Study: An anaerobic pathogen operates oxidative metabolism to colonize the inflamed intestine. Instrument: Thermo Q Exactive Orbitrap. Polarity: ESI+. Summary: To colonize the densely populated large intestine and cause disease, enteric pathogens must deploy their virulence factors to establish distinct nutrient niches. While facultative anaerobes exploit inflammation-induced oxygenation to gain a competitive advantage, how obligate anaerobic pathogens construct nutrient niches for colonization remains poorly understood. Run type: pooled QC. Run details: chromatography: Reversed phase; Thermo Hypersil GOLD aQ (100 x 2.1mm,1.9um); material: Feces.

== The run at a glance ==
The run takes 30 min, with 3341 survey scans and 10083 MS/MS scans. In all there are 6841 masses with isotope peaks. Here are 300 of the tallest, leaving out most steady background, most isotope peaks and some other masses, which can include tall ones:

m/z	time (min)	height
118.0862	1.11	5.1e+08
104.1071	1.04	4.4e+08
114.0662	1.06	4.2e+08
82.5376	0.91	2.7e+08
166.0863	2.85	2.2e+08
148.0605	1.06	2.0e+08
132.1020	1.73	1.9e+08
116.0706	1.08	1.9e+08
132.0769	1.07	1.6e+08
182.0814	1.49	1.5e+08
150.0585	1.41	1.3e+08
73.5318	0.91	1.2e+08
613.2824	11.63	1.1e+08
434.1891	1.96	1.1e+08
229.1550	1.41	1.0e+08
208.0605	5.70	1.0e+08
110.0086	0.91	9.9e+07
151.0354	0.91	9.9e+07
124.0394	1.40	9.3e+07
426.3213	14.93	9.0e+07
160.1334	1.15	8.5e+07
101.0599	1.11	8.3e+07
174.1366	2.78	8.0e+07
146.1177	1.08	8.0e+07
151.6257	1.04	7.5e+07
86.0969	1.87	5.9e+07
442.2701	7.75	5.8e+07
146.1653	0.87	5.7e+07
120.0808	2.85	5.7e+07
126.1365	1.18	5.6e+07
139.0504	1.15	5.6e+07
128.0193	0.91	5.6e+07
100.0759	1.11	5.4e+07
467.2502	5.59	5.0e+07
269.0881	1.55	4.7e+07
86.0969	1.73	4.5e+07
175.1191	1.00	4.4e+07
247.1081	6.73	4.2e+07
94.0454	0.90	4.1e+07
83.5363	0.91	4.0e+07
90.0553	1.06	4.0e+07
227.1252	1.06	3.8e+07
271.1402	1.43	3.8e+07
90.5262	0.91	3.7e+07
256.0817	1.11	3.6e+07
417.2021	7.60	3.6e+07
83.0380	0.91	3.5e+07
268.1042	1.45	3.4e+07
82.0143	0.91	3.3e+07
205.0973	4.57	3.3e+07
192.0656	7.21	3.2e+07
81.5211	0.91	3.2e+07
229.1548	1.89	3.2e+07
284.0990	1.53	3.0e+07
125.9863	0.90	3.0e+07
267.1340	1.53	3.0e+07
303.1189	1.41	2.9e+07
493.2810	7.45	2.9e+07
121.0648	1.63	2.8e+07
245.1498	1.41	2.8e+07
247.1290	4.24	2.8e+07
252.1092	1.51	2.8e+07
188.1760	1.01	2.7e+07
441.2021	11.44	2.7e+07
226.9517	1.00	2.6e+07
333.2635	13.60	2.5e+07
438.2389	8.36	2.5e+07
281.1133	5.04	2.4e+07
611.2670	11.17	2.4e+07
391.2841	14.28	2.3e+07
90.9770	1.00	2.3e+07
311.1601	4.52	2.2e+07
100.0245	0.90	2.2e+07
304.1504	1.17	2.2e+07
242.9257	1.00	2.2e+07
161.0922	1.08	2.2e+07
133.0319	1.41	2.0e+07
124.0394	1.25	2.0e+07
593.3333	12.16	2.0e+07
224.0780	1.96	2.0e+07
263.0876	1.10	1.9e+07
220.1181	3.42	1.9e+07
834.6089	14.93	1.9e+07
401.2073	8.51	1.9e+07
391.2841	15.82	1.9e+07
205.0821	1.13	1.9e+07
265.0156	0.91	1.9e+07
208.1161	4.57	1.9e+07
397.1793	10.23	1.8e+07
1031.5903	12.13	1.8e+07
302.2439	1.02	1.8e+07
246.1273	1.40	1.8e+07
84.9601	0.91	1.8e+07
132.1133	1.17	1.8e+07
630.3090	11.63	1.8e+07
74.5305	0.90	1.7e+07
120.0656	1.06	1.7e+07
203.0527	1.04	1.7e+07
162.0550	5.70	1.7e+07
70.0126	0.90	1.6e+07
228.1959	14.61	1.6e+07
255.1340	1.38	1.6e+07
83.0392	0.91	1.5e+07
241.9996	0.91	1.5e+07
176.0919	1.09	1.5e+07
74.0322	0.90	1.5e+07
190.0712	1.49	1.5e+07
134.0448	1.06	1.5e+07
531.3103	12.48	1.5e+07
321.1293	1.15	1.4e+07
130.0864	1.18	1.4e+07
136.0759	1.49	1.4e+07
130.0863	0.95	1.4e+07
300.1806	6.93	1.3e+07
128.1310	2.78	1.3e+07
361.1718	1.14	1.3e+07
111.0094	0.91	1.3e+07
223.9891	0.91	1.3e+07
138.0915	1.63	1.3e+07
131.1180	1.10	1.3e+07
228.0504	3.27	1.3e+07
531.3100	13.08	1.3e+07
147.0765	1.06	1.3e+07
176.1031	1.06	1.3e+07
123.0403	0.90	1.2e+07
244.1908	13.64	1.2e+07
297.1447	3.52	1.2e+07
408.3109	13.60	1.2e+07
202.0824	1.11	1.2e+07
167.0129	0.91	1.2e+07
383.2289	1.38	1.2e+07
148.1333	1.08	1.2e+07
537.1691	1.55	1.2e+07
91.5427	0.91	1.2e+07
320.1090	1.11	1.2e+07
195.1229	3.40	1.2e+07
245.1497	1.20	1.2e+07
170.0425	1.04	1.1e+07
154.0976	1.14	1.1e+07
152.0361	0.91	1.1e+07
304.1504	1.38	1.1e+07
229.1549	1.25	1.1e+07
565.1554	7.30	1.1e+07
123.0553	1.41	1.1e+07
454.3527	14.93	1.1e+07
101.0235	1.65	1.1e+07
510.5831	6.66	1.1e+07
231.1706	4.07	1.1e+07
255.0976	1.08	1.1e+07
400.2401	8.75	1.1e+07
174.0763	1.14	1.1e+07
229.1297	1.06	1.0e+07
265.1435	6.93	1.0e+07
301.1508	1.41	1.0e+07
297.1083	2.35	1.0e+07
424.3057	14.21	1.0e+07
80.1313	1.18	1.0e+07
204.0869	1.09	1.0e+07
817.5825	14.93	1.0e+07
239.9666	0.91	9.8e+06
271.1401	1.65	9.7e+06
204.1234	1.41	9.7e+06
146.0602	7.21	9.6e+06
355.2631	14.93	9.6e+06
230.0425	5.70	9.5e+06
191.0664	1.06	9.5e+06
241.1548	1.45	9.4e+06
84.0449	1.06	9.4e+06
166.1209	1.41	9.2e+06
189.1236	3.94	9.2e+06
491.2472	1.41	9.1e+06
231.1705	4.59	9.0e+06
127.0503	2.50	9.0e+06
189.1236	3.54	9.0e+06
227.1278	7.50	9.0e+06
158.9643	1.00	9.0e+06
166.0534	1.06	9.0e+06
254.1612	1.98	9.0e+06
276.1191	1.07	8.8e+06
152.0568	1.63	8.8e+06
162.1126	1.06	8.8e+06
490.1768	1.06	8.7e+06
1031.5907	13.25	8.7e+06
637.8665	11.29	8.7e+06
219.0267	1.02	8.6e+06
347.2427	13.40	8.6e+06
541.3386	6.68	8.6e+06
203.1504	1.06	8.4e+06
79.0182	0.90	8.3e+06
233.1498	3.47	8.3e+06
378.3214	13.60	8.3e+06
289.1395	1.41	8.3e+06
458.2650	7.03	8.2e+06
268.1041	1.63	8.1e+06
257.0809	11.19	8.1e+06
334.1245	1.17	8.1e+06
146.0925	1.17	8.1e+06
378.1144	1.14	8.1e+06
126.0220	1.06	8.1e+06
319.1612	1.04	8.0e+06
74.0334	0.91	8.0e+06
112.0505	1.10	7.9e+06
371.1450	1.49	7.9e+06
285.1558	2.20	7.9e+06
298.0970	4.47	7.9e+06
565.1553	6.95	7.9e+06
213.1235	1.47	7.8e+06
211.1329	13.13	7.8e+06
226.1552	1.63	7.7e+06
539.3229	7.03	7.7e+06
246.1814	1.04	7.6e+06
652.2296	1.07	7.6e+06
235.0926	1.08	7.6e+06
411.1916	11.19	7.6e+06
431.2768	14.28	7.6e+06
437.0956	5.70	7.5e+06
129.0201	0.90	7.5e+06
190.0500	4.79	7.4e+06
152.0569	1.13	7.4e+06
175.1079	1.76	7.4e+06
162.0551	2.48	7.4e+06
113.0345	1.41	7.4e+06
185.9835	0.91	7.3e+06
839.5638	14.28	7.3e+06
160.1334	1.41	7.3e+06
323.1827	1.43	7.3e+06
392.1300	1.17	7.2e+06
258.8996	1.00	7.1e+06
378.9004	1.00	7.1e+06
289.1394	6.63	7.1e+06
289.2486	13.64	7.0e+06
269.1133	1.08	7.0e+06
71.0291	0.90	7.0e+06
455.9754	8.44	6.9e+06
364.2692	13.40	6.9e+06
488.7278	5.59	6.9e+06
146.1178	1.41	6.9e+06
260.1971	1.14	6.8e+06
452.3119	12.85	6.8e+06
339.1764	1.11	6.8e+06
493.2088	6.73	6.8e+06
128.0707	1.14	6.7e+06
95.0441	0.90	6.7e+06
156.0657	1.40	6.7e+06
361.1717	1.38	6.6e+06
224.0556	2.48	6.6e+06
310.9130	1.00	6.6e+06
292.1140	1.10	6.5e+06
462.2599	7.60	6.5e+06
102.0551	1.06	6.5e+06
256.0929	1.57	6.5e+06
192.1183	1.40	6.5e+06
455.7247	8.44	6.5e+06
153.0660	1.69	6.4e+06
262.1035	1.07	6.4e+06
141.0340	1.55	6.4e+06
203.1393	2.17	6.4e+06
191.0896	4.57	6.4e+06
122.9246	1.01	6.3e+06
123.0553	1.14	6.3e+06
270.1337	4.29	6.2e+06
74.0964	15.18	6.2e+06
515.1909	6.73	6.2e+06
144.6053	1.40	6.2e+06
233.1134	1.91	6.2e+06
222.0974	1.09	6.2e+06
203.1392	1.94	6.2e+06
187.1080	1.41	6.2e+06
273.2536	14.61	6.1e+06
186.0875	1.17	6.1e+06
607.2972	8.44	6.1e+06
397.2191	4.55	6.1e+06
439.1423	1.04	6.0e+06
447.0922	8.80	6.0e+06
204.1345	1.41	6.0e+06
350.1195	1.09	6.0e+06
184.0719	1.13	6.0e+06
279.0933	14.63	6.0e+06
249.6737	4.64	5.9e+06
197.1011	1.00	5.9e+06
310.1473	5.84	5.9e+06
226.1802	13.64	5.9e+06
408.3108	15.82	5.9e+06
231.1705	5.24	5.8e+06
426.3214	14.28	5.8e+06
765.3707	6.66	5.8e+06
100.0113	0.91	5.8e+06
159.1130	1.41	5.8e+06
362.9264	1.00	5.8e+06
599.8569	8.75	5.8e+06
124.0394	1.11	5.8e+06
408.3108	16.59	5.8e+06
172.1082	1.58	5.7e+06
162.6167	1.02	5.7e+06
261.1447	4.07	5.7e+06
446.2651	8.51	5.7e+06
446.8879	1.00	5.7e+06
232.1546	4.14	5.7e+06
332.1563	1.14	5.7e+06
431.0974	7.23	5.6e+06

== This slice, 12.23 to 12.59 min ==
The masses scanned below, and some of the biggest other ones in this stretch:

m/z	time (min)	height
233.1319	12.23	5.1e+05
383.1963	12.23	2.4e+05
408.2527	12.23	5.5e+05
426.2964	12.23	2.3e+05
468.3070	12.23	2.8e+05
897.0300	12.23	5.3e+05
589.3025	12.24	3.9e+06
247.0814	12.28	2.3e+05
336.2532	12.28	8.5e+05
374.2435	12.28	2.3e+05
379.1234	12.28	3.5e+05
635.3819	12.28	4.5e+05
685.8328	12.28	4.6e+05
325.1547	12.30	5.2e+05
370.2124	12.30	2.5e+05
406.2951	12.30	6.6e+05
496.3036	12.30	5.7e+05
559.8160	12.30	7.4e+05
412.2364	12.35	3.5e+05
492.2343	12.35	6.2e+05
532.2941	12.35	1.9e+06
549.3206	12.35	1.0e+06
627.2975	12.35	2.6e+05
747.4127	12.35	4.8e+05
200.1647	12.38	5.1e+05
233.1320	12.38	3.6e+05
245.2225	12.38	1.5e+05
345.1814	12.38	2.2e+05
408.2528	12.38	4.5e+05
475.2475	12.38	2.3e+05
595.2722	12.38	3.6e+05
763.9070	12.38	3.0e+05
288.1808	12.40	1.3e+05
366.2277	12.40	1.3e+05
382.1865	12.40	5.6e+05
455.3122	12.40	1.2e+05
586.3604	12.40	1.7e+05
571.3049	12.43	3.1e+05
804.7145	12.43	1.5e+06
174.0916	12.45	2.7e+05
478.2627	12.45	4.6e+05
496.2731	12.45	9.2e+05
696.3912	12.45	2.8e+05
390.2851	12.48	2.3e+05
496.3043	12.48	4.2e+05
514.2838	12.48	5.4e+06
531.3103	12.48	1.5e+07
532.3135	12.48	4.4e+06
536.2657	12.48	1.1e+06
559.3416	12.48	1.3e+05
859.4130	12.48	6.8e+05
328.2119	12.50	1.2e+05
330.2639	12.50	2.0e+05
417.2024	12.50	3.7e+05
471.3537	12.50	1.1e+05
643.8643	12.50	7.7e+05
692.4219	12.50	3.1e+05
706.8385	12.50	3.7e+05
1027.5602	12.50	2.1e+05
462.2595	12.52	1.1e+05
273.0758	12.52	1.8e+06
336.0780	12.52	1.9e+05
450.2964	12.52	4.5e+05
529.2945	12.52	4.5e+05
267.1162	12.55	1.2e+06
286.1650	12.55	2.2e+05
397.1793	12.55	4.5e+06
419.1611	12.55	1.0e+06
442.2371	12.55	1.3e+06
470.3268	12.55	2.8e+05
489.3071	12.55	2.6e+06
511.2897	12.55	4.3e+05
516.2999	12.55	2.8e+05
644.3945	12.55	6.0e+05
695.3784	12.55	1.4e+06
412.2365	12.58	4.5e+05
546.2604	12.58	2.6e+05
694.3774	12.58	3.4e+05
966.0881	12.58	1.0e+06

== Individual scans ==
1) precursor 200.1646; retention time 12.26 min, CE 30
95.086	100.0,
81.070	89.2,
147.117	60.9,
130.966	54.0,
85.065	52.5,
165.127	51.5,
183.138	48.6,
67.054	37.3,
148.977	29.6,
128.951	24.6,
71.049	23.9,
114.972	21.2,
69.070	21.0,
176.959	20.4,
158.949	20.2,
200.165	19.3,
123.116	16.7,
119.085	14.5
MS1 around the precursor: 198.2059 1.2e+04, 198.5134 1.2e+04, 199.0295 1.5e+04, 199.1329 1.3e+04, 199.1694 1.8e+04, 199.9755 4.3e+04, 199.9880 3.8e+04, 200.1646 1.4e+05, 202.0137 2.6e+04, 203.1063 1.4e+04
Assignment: The ion is C11H22NO2+. Estimated probability 0.98.
Assigned peaks: 200.165: C11H22NO2+ precursor; 183.138: C11H19O2+; 165.127: C11H17O+; 147.117: C11H15+; 123.116: C9H15+; 119.085: C9H11+; 95.086: C7H11+; 85.065: C5H9O+; 81.070: C6H9+; 71.049: C4H7O+; 69.070: C5H9+; 67.054: C5H7+

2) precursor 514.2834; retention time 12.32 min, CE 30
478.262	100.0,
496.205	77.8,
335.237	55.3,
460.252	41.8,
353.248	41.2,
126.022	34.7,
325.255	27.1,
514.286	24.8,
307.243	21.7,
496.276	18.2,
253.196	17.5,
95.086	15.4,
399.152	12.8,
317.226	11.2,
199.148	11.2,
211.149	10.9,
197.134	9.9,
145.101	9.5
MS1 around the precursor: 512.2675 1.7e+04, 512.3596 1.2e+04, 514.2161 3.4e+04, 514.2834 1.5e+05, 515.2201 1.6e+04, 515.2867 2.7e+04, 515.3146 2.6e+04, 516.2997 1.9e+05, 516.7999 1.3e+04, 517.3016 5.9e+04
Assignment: Ion C26H44NO7S+, likely [M+H]+ of C26H43NO7S; structure open. Estimated probability 0.96. Likely class: Steroids and steroid derivatives.
Assigned peaks: 514.286: C26H44NO7S+ precursor; 478.262: C26H40NO5S+; 460.252: C26H38NO4S+; 353.248: C24H33O2+; 335.237: C24H31O+; 317.226: C24H29+; 307.243: C23H31+; 253.196: C19H25+; 211.149: C16H19+; 199.148: C15H19+; 145.101: C11H13+; 126.022: C2H8NO3S+; 95.086: C7H11+

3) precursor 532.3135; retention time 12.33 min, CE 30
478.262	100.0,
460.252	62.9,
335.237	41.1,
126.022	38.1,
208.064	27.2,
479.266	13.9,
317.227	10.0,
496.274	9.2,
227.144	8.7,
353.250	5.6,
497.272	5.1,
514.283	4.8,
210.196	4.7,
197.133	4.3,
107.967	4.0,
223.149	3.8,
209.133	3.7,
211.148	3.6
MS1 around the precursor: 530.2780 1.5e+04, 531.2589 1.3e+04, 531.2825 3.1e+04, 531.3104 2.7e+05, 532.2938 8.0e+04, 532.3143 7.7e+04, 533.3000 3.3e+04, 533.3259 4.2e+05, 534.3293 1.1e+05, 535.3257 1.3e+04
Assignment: Ion C26H47N2O7S+, likely [M+NH4]+ of C26H43NO7S; structure open. What was isolated is the M+1 isotope of that ion. Estimated probability 0.91. The spectrum may be mixed.

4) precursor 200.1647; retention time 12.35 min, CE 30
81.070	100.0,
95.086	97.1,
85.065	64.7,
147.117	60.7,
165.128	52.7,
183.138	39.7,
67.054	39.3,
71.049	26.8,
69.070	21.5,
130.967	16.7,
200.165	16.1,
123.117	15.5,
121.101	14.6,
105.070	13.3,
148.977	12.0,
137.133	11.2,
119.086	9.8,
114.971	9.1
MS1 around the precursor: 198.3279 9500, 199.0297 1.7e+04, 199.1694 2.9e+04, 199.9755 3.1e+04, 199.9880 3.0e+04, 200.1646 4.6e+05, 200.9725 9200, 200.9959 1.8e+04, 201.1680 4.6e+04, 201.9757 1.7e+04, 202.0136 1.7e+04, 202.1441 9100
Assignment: The ion is C11H22NO2+. Estimated probability 0.98.
Assigned peaks: 200.165: C11H22NO2+ precursor; 183.138: C11H19O2+; 165.128: C11H17O+; 147.117: C11H15+; 137.133: C10H17+; 123.117: C9H15+; 121.101: C9H13+; 119.086: C9H11+; 105.070: C8H9+; 95.086: C7H11+; 85.065: C5H9O+; 81.070: C6H9+; 71.049: C4H7O+; 69.070: C5H9+; 67.054: C5H7+

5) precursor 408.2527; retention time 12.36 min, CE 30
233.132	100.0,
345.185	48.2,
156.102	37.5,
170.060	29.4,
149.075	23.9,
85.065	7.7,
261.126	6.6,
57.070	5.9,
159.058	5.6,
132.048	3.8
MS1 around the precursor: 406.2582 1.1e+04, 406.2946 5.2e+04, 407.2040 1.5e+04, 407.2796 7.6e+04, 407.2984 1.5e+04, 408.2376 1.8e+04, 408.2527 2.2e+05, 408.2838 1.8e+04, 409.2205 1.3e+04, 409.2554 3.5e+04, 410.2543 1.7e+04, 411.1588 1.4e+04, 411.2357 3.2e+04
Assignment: Tentative formulas, best first: C18H38N3O5S+, score 0.81. If right, neutral C18H37N3O5S, [M+H]+. Assuming C18H38N3O5S+: fragments: 345.185 C16H29N2O4S+, 261.126 C11H21N2O3S+, 233.132 C10H21N2O2S+, 159.058 C6H11N2OS+, 156.102 C8H14NO2+, 149.075 C5H13N2OS+, 85.065 C5H9O+, 57.070 C4H9+. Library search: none.

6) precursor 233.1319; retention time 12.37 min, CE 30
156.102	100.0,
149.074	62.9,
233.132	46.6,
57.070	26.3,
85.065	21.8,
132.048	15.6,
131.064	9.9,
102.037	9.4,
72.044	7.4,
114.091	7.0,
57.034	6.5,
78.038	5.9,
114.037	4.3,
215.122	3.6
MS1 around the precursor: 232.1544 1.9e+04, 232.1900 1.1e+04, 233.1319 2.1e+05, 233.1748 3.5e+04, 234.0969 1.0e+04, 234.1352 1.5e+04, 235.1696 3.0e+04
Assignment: The ion is C10H21N2O2S+. Estimated probability 1.00.
Assigned peaks: 233.132: C10H21N2O2S+ precursor; 156.102: C8H14NO2+; 149.074: C5H13N2OS+; 132.048: C5H10NOS+; 131.064: C5H11N2S+; 114.091: C6H12NO+; 114.037: C5H8NS+; 102.037: C4H8NS+; 85.065: C5H9O+; 78.038: C2H8NS+; 72.044: C3H6NO+; 57.070: C4H9+; 57.034: C3H5O+

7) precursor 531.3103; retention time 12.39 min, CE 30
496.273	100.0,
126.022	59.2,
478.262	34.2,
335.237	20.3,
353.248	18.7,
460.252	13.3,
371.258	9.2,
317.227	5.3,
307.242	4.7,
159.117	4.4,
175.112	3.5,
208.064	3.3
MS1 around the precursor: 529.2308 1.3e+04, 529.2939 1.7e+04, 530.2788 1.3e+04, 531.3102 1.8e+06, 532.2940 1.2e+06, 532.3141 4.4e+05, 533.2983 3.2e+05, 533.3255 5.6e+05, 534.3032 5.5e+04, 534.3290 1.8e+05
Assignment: Appears at about the same time as scan 2, and the two masses fit one molecule, C26H43NO7S, as [M+H]+ there and [M+NH4]+ here. The ion is then C26H47N2O7S+.
Assigned peaks: 496.273: C26H42NO6S+; 478.262: C26H40NO5S+; 460.252: C26H38NO4S+; 371.258: C24H35O3+; 175.112: C12H15O+; 159.117: C12H15+; 126.022: C2H8NO3S+

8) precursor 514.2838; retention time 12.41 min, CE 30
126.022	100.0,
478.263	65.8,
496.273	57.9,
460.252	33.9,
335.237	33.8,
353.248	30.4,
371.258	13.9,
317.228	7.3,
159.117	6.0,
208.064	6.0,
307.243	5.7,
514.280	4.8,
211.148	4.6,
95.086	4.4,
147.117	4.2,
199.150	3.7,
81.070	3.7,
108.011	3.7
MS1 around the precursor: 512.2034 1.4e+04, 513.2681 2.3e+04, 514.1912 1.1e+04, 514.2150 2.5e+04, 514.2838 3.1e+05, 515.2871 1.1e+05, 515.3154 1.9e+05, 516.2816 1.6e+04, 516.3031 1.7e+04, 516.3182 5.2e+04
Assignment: The ion is C26H44NO7S+. Estimated probability 0.99.
Assigned peaks: 514.280: C26H44NO7S+ precursor; 496.273: C26H42NO6S+; 478.263: C26H40NO5S+; 460.252: C26H38NO4S+; 371.258: C24H35O3+; 353.248: C24H33O2+; 335.237: C24H31O+; 317.228: C24H29+; 307.243: C23H31+; 211.148: C16H19+; 208.064: C7H14NO4S+; 159.117: C12H15+; 147.117: C11H15+; 126.022: C2H8NO3S+; 95.086: C7H11+

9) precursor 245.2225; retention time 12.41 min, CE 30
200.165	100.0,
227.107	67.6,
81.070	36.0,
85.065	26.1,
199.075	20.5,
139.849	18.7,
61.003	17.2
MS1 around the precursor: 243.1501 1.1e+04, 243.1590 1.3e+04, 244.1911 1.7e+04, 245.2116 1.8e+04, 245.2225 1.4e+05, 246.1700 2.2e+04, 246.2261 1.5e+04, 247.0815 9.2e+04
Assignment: Ion formula probably C13H29N2O2+. Estimated probability 0.53.
Assigned peaks: 200.165: C11H22NO2+; 85.065: C5H9O+; 81.070: C6H9+

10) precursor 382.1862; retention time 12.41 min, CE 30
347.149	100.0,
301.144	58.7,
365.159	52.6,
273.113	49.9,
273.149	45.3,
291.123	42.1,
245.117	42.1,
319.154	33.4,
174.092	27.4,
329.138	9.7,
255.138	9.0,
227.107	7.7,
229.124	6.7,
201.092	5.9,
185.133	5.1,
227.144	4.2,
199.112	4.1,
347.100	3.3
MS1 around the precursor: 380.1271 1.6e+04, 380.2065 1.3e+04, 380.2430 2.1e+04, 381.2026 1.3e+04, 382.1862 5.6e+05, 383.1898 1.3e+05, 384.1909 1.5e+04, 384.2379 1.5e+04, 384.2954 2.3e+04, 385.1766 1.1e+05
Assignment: The ion is C19H28NO7+. Estimated probability 1.00.
Assigned peaks: 365.159: C19H25O7+; 347.149: C19H23O6+; 329.138: C19H21O5+; 319.154: C18H23O5+; 301.144: C18H21O4+; 291.123: C16H19O5+; 273.149: C17H21O3+; 273.113: C16H17O4+; 255.138: C17H19O2+; 245.117: C15H17O3+; 229.124: C15H17O2+; 201.092: C13H13O2+; 199.112: C14H15O+; 185.133: C14H17+; 174.092: C11H12NO+

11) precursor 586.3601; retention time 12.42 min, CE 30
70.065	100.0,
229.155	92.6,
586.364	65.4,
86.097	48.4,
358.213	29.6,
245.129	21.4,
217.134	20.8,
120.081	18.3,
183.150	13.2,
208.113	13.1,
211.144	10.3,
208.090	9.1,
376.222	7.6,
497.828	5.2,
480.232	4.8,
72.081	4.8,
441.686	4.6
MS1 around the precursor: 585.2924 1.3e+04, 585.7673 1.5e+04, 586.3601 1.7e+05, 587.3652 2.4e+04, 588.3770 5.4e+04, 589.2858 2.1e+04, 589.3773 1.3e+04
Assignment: Ion C31H48N5O6+, likely [M+H]+ of C31H47N5O6; structure open. Estimated probability 0.98. Likely class: Polypeptides.
Assigned peaks: 586.364: C31H48N5O6+ precursor; 376.222: C20H30N3O4+; 358.213: C20H28N3O3+; 245.129: C14H17N2O2+; 229.155: C11H21N2O3+; 217.134: C13H17N2O+; 211.144: C11H19N2O2+; 208.113: C15H14N+; 183.150: C10H19N2O+; 120.081: C8H10N+; 86.097: C5H12N+; 72.081: C4H10N+; 70.065: C4H8N+

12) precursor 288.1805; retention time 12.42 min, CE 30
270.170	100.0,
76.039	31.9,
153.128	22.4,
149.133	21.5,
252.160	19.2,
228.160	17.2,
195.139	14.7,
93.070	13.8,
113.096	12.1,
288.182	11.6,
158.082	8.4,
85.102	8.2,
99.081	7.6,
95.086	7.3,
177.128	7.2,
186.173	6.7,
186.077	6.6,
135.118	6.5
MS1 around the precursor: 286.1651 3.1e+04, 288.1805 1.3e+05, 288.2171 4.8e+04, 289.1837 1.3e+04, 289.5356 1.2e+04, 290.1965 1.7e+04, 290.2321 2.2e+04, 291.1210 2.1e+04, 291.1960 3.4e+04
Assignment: Ion C14H26NO5+, likely [M+H]+ of C14H25NO5; structure open. Estimated probability 0.86.
Assigned peaks: 288.182: C14H26NO5+ precursor; 270.170: C14H24NO4+; 252.160: C14H22NO3+; 228.160: C12H22NO3+; 195.139: C12H19O2+; 186.077: C8H12NO4+; 177.128: C12H17O+; 158.082: C7H12NO3+; 153.128: C10H17O+; 149.133: C11H17+; 135.118: C10H15+; 113.096: C7H13O+; 99.081: C6H11O+; 95.086: C7H11+; 93.070: C7H9+; 85.102: C6H13+; 76.039: C2H6NO2+

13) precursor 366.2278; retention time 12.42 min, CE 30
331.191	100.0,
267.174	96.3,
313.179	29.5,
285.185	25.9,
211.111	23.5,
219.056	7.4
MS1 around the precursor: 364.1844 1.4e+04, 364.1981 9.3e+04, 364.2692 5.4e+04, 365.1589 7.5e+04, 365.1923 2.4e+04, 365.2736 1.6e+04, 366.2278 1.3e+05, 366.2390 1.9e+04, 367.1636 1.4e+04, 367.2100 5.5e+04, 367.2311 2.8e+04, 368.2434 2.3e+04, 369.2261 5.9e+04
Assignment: Ion C20H32NO5+, likely [M+NH4]+ of C20H28O5; structure open. Estimated probability 0.97.
Assigned peaks: 331.191: C20H27O4+; 313.179: C20H25O3+; 285.185: C19H25O2+; 267.174: C19H23O+

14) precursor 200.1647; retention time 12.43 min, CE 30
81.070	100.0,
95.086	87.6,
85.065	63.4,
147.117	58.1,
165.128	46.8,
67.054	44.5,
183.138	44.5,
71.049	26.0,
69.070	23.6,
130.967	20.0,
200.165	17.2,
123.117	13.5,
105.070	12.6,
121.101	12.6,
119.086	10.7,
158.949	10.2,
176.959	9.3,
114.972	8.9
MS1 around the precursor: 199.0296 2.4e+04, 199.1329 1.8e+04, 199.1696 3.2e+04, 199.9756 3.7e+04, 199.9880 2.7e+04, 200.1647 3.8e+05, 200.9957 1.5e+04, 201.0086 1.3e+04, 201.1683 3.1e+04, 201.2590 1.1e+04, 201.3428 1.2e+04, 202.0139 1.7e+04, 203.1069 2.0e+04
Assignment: The ion is C11H22NO2+. Estimated probability 0.96.
Assigned peaks: 200.165: C11H22NO2+ precursor; 183.138: C11H19O2+; 165.128: C11H17O+; 147.117: C11H15+; 123.117: C9H15+; 121.101: C9H13+; 119.086: C9H11+; 105.070: C8H9+; 95.086: C7H11+; 85.065: C5H9O+; 81.070: C6H9+; 71.049: C4H7O+; 69.070: C5H9+; 67.054: C5H7+

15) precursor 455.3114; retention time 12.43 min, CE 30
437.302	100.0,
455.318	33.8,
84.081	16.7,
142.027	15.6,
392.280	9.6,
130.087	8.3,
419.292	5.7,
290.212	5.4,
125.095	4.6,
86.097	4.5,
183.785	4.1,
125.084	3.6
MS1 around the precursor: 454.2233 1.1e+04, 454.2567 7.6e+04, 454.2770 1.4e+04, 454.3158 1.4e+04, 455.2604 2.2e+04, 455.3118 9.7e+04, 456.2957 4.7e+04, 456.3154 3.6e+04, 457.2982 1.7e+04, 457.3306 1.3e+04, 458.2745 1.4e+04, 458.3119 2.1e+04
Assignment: Ion C24H43N2O6+, likely [M+H]+ of C24H42N2O6; structure open. Estimated probability 0.71.
Assigned peaks: 437.302: C24H41N2O5+; 419.292: C24H39N2O4+; 392.280: C23H38NO4+; 290.212: C18H28NO2+; 142.027: C6H6O4+•; 130.087: C6H12NO2+; 86.097: C5H12N+; 84.081: C5H10N+

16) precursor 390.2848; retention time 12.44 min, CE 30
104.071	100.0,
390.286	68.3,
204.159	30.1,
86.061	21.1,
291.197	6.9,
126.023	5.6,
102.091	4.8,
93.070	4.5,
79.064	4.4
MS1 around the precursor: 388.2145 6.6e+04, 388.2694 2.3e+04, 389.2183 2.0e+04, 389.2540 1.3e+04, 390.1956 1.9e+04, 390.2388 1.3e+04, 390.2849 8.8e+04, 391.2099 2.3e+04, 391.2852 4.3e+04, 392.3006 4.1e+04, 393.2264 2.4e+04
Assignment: Ion formula probably C20H40NO6+. Another ion of the same compound would help confirm this. Estimated probability 0.50.
Assigned peaks: 390.286: C20H40NO6+ precursor; 291.197: C18H27O3+; 204.159: C10H22NO3+; 104.071: C4H10NO2+; 102.091: C5H12NO+; 93.070: C7H9+; 86.061: C4H8NO+

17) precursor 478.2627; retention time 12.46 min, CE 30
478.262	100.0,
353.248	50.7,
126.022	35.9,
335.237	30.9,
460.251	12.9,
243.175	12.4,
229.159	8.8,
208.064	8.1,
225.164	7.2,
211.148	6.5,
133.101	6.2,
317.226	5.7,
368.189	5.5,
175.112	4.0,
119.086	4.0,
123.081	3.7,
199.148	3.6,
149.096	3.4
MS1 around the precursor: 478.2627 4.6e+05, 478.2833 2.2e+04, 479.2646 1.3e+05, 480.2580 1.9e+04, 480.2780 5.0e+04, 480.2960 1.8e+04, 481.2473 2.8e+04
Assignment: Comes out with scan 2, and together they fit one molecule, C26H43NO7S, as [M+H]+ there and [M+H-2H2O]+ here. So this ion is probably C26H40NO5S+.
Assigned peaks: 478.262: C26H40NO5S+ precursor; 460.251: C26H38NO4S+; 368.189: C19H30NO4S+; 353.248: C24H33O2+; 335.237: C24H31O+; 317.226: C24H29+; 243.175: C17H23O+; 229.159: C16H21O+; 225.164: C17H21+; 211.148: C16H19+; 208.064: C7H14NO4S+; 199.148: C15H19+; 175.112: C12H15O+; 149.096: C10H13O+; 133.101: C10H13+; 126.022: C2H8NO3S+; 123.081: C8H11O+; 119.086: C9H11+

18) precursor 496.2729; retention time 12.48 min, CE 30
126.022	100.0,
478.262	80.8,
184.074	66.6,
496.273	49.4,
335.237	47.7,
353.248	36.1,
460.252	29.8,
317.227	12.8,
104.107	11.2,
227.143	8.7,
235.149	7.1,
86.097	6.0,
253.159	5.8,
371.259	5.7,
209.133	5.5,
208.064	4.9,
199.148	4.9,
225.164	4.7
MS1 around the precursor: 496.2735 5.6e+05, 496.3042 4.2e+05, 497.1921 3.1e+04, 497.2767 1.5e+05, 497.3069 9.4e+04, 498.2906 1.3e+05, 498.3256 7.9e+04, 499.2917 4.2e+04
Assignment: Elutes with scan 2, and the two masses fit one molecule, C26H43NO7S, as [M+H]+ there and [M+H-H2O]+ here. From this scan alone: C26H41NO6S, [M+H]+: CC(CCC(=O)NCCS(=O)(=O)O)C1CCC2C3C=CC4CC(=O)CCC4(C)C3CC(O)C12C or an isomer (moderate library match).
Assigned peaks: 496.273: C26H42NO6S+ precursor; 478.262: C26H40NO5S+; 460.252: C26H38NO4S+; 353.248: C24H33O2+; 335.237: C24H31O+; 317.227: C24H29+; 227.143: C16H19O+; 225.164: C17H21+; 209.133: C16H17+; 208.064: C7H14NO4S+; 199.148: C15H19+; 126.022: C2H8NO3S+; 86.097: C5H12N+

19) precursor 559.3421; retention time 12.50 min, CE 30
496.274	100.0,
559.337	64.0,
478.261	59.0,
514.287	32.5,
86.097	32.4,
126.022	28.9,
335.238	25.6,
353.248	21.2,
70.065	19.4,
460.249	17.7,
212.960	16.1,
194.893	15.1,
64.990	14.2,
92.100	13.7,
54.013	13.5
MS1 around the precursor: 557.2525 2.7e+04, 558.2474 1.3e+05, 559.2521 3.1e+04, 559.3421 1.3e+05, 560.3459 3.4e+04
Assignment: Small ions: 86.097 C5H12N+, 70.065 C4H8N+. Possible markers: 86.097 (leucine or isoleucine immonium), 70.065 (proline immonium). No confident formula. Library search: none.

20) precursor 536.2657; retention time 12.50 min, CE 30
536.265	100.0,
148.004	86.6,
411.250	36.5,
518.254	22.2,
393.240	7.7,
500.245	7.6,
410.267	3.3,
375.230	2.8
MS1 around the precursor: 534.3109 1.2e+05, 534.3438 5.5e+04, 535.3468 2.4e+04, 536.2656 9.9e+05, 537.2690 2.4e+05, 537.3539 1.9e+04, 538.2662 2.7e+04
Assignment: Elutes with scan 2, and together they fit one molecule, C26H43NO7S, as [M+H]+ there and [M+Na]+ here. Level 3: C26H43NO7S | [M+Na]+ | CC(CCC(=O)NCCS(=O)(=O)O)C1CCC2C3C(O)CC4CC(=O)CCC4(C)C3CC(O)C12C or isomer.
Assigned peaks: 536.265: C26H43NNaO7S+ precursor; 411.250: C24H36NaO4+

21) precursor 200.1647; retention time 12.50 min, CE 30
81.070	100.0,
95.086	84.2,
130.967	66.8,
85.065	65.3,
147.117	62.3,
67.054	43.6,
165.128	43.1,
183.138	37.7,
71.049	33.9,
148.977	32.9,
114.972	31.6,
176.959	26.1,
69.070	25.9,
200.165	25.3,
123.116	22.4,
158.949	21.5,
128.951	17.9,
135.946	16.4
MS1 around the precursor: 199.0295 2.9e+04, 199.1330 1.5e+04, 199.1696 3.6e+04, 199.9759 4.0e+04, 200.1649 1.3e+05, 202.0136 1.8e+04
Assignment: The ion is C11H22NO2+. Estimated probability 0.98.
Assigned peaks: 200.165: C11H22NO2+ precursor; 183.138: C11H19O2+; 165.128: C11H17O+; 147.117: C11H15+; 123.116: C9H15+; 95.086: C7H11+; 85.065: C5H9O+; 81.070: C6H9+; 71.049: C4H7O+; 69.070: C5H9+; 67.054: C5H7+

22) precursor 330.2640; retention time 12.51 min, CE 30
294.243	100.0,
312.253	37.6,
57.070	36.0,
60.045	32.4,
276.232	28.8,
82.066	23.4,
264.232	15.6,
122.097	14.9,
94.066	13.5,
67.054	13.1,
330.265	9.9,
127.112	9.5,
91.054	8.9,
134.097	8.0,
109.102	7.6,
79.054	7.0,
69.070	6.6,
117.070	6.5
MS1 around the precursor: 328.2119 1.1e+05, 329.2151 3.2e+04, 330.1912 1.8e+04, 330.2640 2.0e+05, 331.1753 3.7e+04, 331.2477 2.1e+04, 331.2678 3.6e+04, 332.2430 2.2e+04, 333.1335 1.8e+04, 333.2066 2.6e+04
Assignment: Ion C18H36NO4+, likely [M+H]+ of C18H35NO4; structure open. Estimated probability 0.97.
Assigned peaks: 330.265: C18H36NO4+ precursor; 312.253: C18H34NO3+; 294.243: C18H32NO2+; 276.232: C18H30NO+; 264.232: C17H30NO+; 134.097: C9H12N+; 127.112: C8H15O+; 122.097: C8H12N+; 117.070: C9H9+; 109.102: C8H13+; 94.066: C6H8N+; 91.054: C7H7+; 82.066: C5H8N+; 79.054: C6H7+; 69.070: C5H9+; 67.054: C5H7+; 60.045: C2H6NO+; 57.070: C4H9+

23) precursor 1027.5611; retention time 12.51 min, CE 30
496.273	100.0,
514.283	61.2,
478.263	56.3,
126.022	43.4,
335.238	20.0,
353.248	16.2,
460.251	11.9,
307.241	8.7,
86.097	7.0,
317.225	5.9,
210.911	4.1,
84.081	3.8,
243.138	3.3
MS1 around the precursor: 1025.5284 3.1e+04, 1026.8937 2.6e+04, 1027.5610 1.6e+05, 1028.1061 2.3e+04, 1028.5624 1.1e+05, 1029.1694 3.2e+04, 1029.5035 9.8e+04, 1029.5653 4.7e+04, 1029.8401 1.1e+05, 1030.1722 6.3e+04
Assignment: Elutes with scan 20, and the two masses fit one molecule, C26H43NO7S, as [M+Na]+ there and [2M+H]+ here. That would make the ion C52H87N2O14S2+.
Assigned peaks: 514.283: C26H44NO7S+; 496.273: C26H42NO6S+; 478.263: C26H40NO5S+; 460.251: C26H38NO4S+; 317.225: C16H33N2O2S+; 307.241: C15H35N2O2S+; 126.022: C2H8NO3S+; 86.097: C5H12N+

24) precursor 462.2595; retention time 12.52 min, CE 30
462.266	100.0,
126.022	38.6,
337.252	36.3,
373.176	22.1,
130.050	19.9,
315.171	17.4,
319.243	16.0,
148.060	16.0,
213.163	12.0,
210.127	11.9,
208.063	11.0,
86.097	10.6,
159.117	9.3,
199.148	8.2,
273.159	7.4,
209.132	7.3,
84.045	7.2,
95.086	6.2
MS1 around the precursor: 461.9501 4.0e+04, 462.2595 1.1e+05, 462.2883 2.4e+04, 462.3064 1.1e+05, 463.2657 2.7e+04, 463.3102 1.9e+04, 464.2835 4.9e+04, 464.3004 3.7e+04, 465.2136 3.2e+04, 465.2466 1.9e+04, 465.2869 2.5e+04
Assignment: Small ions: 159.117 C12H15+, 148.060 C5H10NO4+, 130.050 C5H8NO3+, 95.086 C7H11+, 86.097 C5H12N+, 84.045 C4H6NO+. Possible markers: 86.097 (leucine or isoleucine immonium), 84.045 (glutamate or glutamine fragment). No confident formula. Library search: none. The spectrum may be mixed.

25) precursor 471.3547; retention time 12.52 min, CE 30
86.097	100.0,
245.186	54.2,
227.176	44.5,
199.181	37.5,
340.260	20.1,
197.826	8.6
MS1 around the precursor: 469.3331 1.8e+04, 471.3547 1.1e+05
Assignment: Ion C24H47N4O5+, likely [M+H]+ of C24H46N4O5; structure open. Estimated probability 0.99.
Assigned peaks: 340.260: C18H34N3O3+; 245.186: C12H25N2O3+; 227.176: C12H23N2O2+; 199.181: C11H23N2O+; 86.097: C5H12N+

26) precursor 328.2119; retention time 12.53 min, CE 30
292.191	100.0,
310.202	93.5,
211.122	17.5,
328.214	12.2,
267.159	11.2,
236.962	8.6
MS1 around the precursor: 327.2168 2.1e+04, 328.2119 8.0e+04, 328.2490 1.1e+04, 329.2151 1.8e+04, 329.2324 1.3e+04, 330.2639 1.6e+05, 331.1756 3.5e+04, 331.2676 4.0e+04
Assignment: The ion is C17H30NO5+. Estimated probability 0.94.
Assigned peaks: 328.214: C17H30NO5+ precursor; 310.202: C17H28NO4+; 292.191: C17H26NO3+; 267.159: C15H23O4+

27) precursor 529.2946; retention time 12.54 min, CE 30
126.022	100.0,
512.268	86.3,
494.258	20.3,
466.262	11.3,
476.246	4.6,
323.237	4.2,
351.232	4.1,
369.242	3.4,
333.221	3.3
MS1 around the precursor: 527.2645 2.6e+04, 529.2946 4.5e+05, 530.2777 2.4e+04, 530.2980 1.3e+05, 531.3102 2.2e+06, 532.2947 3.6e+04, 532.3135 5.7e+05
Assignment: Ion C26H45N2O7S+, likely [M+NH4]+ of C26H41NO7S; structure open. Estimated probability 0.97.
Assigned peaks: 512.268: C26H42NO7S+; 494.258: C26H40NO6S+; 476.246: C26H38NO5S+; 466.262: C25H40NO5S+; 126.022: C2H8NO3S+

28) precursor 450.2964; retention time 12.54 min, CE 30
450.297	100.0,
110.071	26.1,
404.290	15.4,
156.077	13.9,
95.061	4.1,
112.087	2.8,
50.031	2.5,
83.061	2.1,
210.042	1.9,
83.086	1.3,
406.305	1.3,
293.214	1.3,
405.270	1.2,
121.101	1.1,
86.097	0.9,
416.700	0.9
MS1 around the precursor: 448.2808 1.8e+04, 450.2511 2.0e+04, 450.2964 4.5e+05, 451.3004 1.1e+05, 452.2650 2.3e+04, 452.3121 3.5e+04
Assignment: Ion C24H40N3O5+, likely [M+H]+ of C24H39N3O5; structure open. Estimated probability 0.75.
Assigned peaks: 450.297: C24H40N3O5+ precursor; 404.290: C23H38N3O3+; 156.077: C6H10N3O2+; 121.101: C9H13+; 112.087: C5H10N3+; 110.071: C5H8N3+; 95.061: C5H7N2+; 83.086: C6H11+; 83.061: C4H7N2+

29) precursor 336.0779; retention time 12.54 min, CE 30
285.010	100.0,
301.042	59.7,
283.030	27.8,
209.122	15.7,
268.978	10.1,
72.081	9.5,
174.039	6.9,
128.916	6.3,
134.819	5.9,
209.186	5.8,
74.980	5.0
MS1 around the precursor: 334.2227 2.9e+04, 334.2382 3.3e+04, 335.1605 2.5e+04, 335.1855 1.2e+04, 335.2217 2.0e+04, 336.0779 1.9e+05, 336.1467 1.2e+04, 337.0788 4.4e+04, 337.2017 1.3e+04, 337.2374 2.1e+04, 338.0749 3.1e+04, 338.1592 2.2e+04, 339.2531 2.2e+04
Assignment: Reads as siloxane background ion. Estimated probability 0.95.

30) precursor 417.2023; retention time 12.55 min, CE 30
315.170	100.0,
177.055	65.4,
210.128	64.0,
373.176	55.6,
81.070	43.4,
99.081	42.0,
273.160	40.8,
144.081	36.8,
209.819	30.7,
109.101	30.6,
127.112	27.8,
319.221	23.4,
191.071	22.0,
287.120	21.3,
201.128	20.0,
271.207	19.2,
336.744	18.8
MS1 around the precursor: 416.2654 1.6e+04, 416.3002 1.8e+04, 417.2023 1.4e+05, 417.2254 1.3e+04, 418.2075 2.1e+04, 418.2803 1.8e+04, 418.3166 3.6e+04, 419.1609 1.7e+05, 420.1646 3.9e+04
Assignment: The ion is C22H29N2O6+. A better scan would help confirm this. Estimated probability 0.92.
Assigned peaks: 373.176: C20H25N2O5+; 273.160: C16H21N2O2+; 271.207: C19H27O+; 210.128: C15H16N+; 201.128: C14H17O+; 191.071: C11H11O3+; 177.055: C10H9O3+; 144.081: C10H10N+; 127.112: C8H15O+; 109.101: C8H13+; 99.081: C6H11O+; 81.070: C6H9+

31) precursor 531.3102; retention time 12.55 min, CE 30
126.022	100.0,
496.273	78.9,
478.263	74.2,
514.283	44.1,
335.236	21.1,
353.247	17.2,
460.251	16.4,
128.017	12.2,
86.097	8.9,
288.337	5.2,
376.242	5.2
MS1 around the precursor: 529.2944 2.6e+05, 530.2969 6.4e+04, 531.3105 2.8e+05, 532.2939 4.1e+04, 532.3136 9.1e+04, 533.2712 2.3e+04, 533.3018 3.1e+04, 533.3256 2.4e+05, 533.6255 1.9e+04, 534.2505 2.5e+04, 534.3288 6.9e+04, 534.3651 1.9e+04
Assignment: Comes out with scan 20, and together they fit one molecule, C26H43NO7S, as [M+Na]+ there and [M+NH4]+ here. That would make the ion C26H47N2O7S+.
Chance of each structure for C26H43NO7S [M+NH4]+: CC(CCC(=O)NCCS(=O)(=O)O)C1CCC2C3C(=O)C(O)C4CC(O)CCC4(C)C3CCC12C (in silico), p=0.14; 7-oxo-taurodeoxycholate, CC(CCC(=O)NCCS(=O)(=O)O)C1CCC2C3C(=O)CC4CC(O)CCC4(C)C3CC(O)C12C, p=0.14; other, p=0.72
Assigned peaks: 514.283: C26H44NO7S+; 496.273: C26H42NO6S+; 478.263: C26H40NO5S+; 460.251: C26H38NO4S+; 128.017: C5H6NOS+; 126.022: C2H8NO3S+; 86.097: C5H12N+

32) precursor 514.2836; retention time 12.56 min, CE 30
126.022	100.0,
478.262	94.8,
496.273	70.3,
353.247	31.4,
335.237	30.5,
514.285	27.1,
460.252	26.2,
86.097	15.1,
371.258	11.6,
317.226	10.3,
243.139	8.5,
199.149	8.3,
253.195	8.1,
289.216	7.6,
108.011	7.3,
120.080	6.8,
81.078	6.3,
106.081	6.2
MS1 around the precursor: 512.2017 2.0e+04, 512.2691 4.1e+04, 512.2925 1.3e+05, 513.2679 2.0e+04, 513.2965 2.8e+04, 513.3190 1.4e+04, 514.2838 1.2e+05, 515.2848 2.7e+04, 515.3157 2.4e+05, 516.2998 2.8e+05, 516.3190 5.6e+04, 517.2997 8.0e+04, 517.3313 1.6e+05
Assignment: Appears at about the same time as scan 20, and the two masses fit one molecule, C26H43NO7S, as [M+Na]+ there and [M+H]+ here. The ion is then C26H44NO7S+.
Assigned peaks: 514.285: C26H44NO7S+ precursor; 496.273: C26H42NO6S+; 478.262: C26H40NO5S+; 460.252: C26H38NO4S+; 371.258: C24H35O3+; 353.247: C24H33O2+; 335.237: C24H31O+; 317.226: C24H29+; 289.216: C19H29O2+; 253.195: C19H25+; 199.149: C15H19+; 126.022: C2H8NO3S+; 120.080: C8H10N+; 108.011: C2H6NO2S+; 86.097: C5H12N+

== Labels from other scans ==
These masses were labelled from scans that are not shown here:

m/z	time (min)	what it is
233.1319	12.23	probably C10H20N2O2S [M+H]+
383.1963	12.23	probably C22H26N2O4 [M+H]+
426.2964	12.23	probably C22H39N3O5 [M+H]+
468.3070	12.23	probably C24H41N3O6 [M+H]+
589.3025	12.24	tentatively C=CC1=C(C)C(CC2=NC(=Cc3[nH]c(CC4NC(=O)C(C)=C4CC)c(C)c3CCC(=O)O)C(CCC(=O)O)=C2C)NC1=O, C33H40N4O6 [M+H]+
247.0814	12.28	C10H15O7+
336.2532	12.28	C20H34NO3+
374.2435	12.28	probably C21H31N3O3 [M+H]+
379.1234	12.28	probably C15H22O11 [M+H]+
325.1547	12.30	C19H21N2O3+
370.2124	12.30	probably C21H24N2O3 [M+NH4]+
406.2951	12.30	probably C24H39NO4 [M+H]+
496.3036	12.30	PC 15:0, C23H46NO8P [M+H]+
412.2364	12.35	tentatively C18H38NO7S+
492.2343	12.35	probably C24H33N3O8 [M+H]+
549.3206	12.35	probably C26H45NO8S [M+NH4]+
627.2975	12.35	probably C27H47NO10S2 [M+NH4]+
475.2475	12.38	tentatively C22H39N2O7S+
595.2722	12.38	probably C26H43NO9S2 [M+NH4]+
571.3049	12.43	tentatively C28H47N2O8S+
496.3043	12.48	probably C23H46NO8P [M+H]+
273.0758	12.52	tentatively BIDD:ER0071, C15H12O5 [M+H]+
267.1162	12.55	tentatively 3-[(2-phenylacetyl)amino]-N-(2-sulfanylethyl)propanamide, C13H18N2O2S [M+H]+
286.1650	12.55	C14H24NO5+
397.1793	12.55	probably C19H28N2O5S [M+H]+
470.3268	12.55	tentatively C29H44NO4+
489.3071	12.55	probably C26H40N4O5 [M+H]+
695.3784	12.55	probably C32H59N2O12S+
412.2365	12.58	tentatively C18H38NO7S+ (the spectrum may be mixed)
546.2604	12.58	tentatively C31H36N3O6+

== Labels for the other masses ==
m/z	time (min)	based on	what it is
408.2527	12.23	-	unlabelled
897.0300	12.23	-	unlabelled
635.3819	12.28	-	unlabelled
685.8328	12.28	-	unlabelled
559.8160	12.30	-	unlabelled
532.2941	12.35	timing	probably [M+H]+ of the molecule that gives 549.3206 (C26H45NO8S)
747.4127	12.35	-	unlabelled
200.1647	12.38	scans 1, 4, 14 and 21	C11H22NO2+
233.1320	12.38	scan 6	C10H21N2O2S+
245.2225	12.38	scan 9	tentatively C13H29N2O2+
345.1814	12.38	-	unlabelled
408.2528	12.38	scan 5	unlabelled
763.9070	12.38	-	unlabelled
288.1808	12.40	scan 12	probably C14H25NO5 [M+H]+
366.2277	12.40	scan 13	probably C20H28O5 [M+NH4]+
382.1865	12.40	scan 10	C19H28NO7+
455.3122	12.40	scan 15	probably C24H42N2O6 [M+H]+
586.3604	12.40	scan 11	probably C31H47N5O6 [M+H]+
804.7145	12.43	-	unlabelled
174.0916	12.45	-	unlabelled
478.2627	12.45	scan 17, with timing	probably [M+H-H2O]+ of the molecule that gives 496.2731 (C26H41NO6S)
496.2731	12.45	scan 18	tentatively CC(CCC(=O)NCCS(=O)(=O)O)C1CCC2C3C=CC4CC(=O)CCC4(C)C3CC(O)C12C or an isomer, C26H41NO6S [M+H]+
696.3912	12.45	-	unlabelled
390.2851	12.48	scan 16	tentatively C20H40NO6+
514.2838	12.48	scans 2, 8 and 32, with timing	probably [M+H]+ of the molecule that gives 536.2657 (C26H43NO7S)
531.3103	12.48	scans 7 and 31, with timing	probably [M+NH4]+ of the molecule that gives 536.2657 (C26H43NO7S)
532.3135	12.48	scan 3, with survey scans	probably an isotope peak of 531.3103
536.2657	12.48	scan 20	tentatively CC(CCC(=O)NCCS(=O)(=O)O)C1CCC2C3C(O)CC4CC(=O)CCC4(C)C3CC(O)C12C or an isomer, C26H43NO7S [M+Na]+
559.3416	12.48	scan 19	unlabelled
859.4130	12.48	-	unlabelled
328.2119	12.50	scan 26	C17H30NO5+
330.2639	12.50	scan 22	probably C18H35NO4 [M+H]+
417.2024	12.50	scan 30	probably C22H29N2O6+
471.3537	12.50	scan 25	probably C24H46N4O5 [M+H]+
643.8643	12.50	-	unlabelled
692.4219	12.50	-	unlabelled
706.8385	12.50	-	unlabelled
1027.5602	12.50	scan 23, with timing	probably [2M+H]+ of the molecule that gives 536.2657 (C26H43NO7S)
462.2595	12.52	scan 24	unlabelled
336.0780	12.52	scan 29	probably a siloxane background ion
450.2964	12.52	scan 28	probably C24H39N3O5 [M+H]+
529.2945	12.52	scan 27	probably C26H41NO7S [M+NH4]+
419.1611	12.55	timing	probably [M+Na]+ of the molecule that gives 397.1793 (C19H28N2O5S)
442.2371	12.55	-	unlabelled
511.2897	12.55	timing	probably [M+Na]+ of the molecule that gives 489.3071 (C26H40N4O5)
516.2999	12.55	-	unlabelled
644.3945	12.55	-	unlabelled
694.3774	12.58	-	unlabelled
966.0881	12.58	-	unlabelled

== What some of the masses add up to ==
- At 12.35 min, 2 masses probably come from one molecule, C26H45NO8S: 549.3206 [M+NH4]+ and 532.2941 [M+H]+.
- At 12.45 min, 2 masses probably come from one molecule, tentatively CC(CCC(=O)NCCS(=O)(=O)O)C1CCC2C3C=CC4CC(=O)CCC4(C)C3CC(O)C12C or an isomer (C26H41NO6S): 496.2731 [M+H]+ and 478.2627 [M+H-H2O]+.
- At 12.48 min, 4 masses probably come from one molecule, tentatively CC(CCC(=O)NCCS(=O)(=O)O)C1CCC2C3C(O)CC4CC(=O)CCC4(C)C3CC(O)C12C or an isomer (C26H43NO7S): 536.2657 [M+Na]+, 514.2838 [M+H]+, 531.3103 [M+NH4]+ and 1027.5602 [2M+H]+.
- At 12.55 min, 2 masses probably come from one molecule, C19H28N2O5S: 397.1793 [M+H]+ and 419.1611 [M+Na]+.
- At 12.55 min, 2 masses probably come from one molecule, C26H40N4O5: 489.3071 [M+H]+ and 511.2897 [M+Na]+.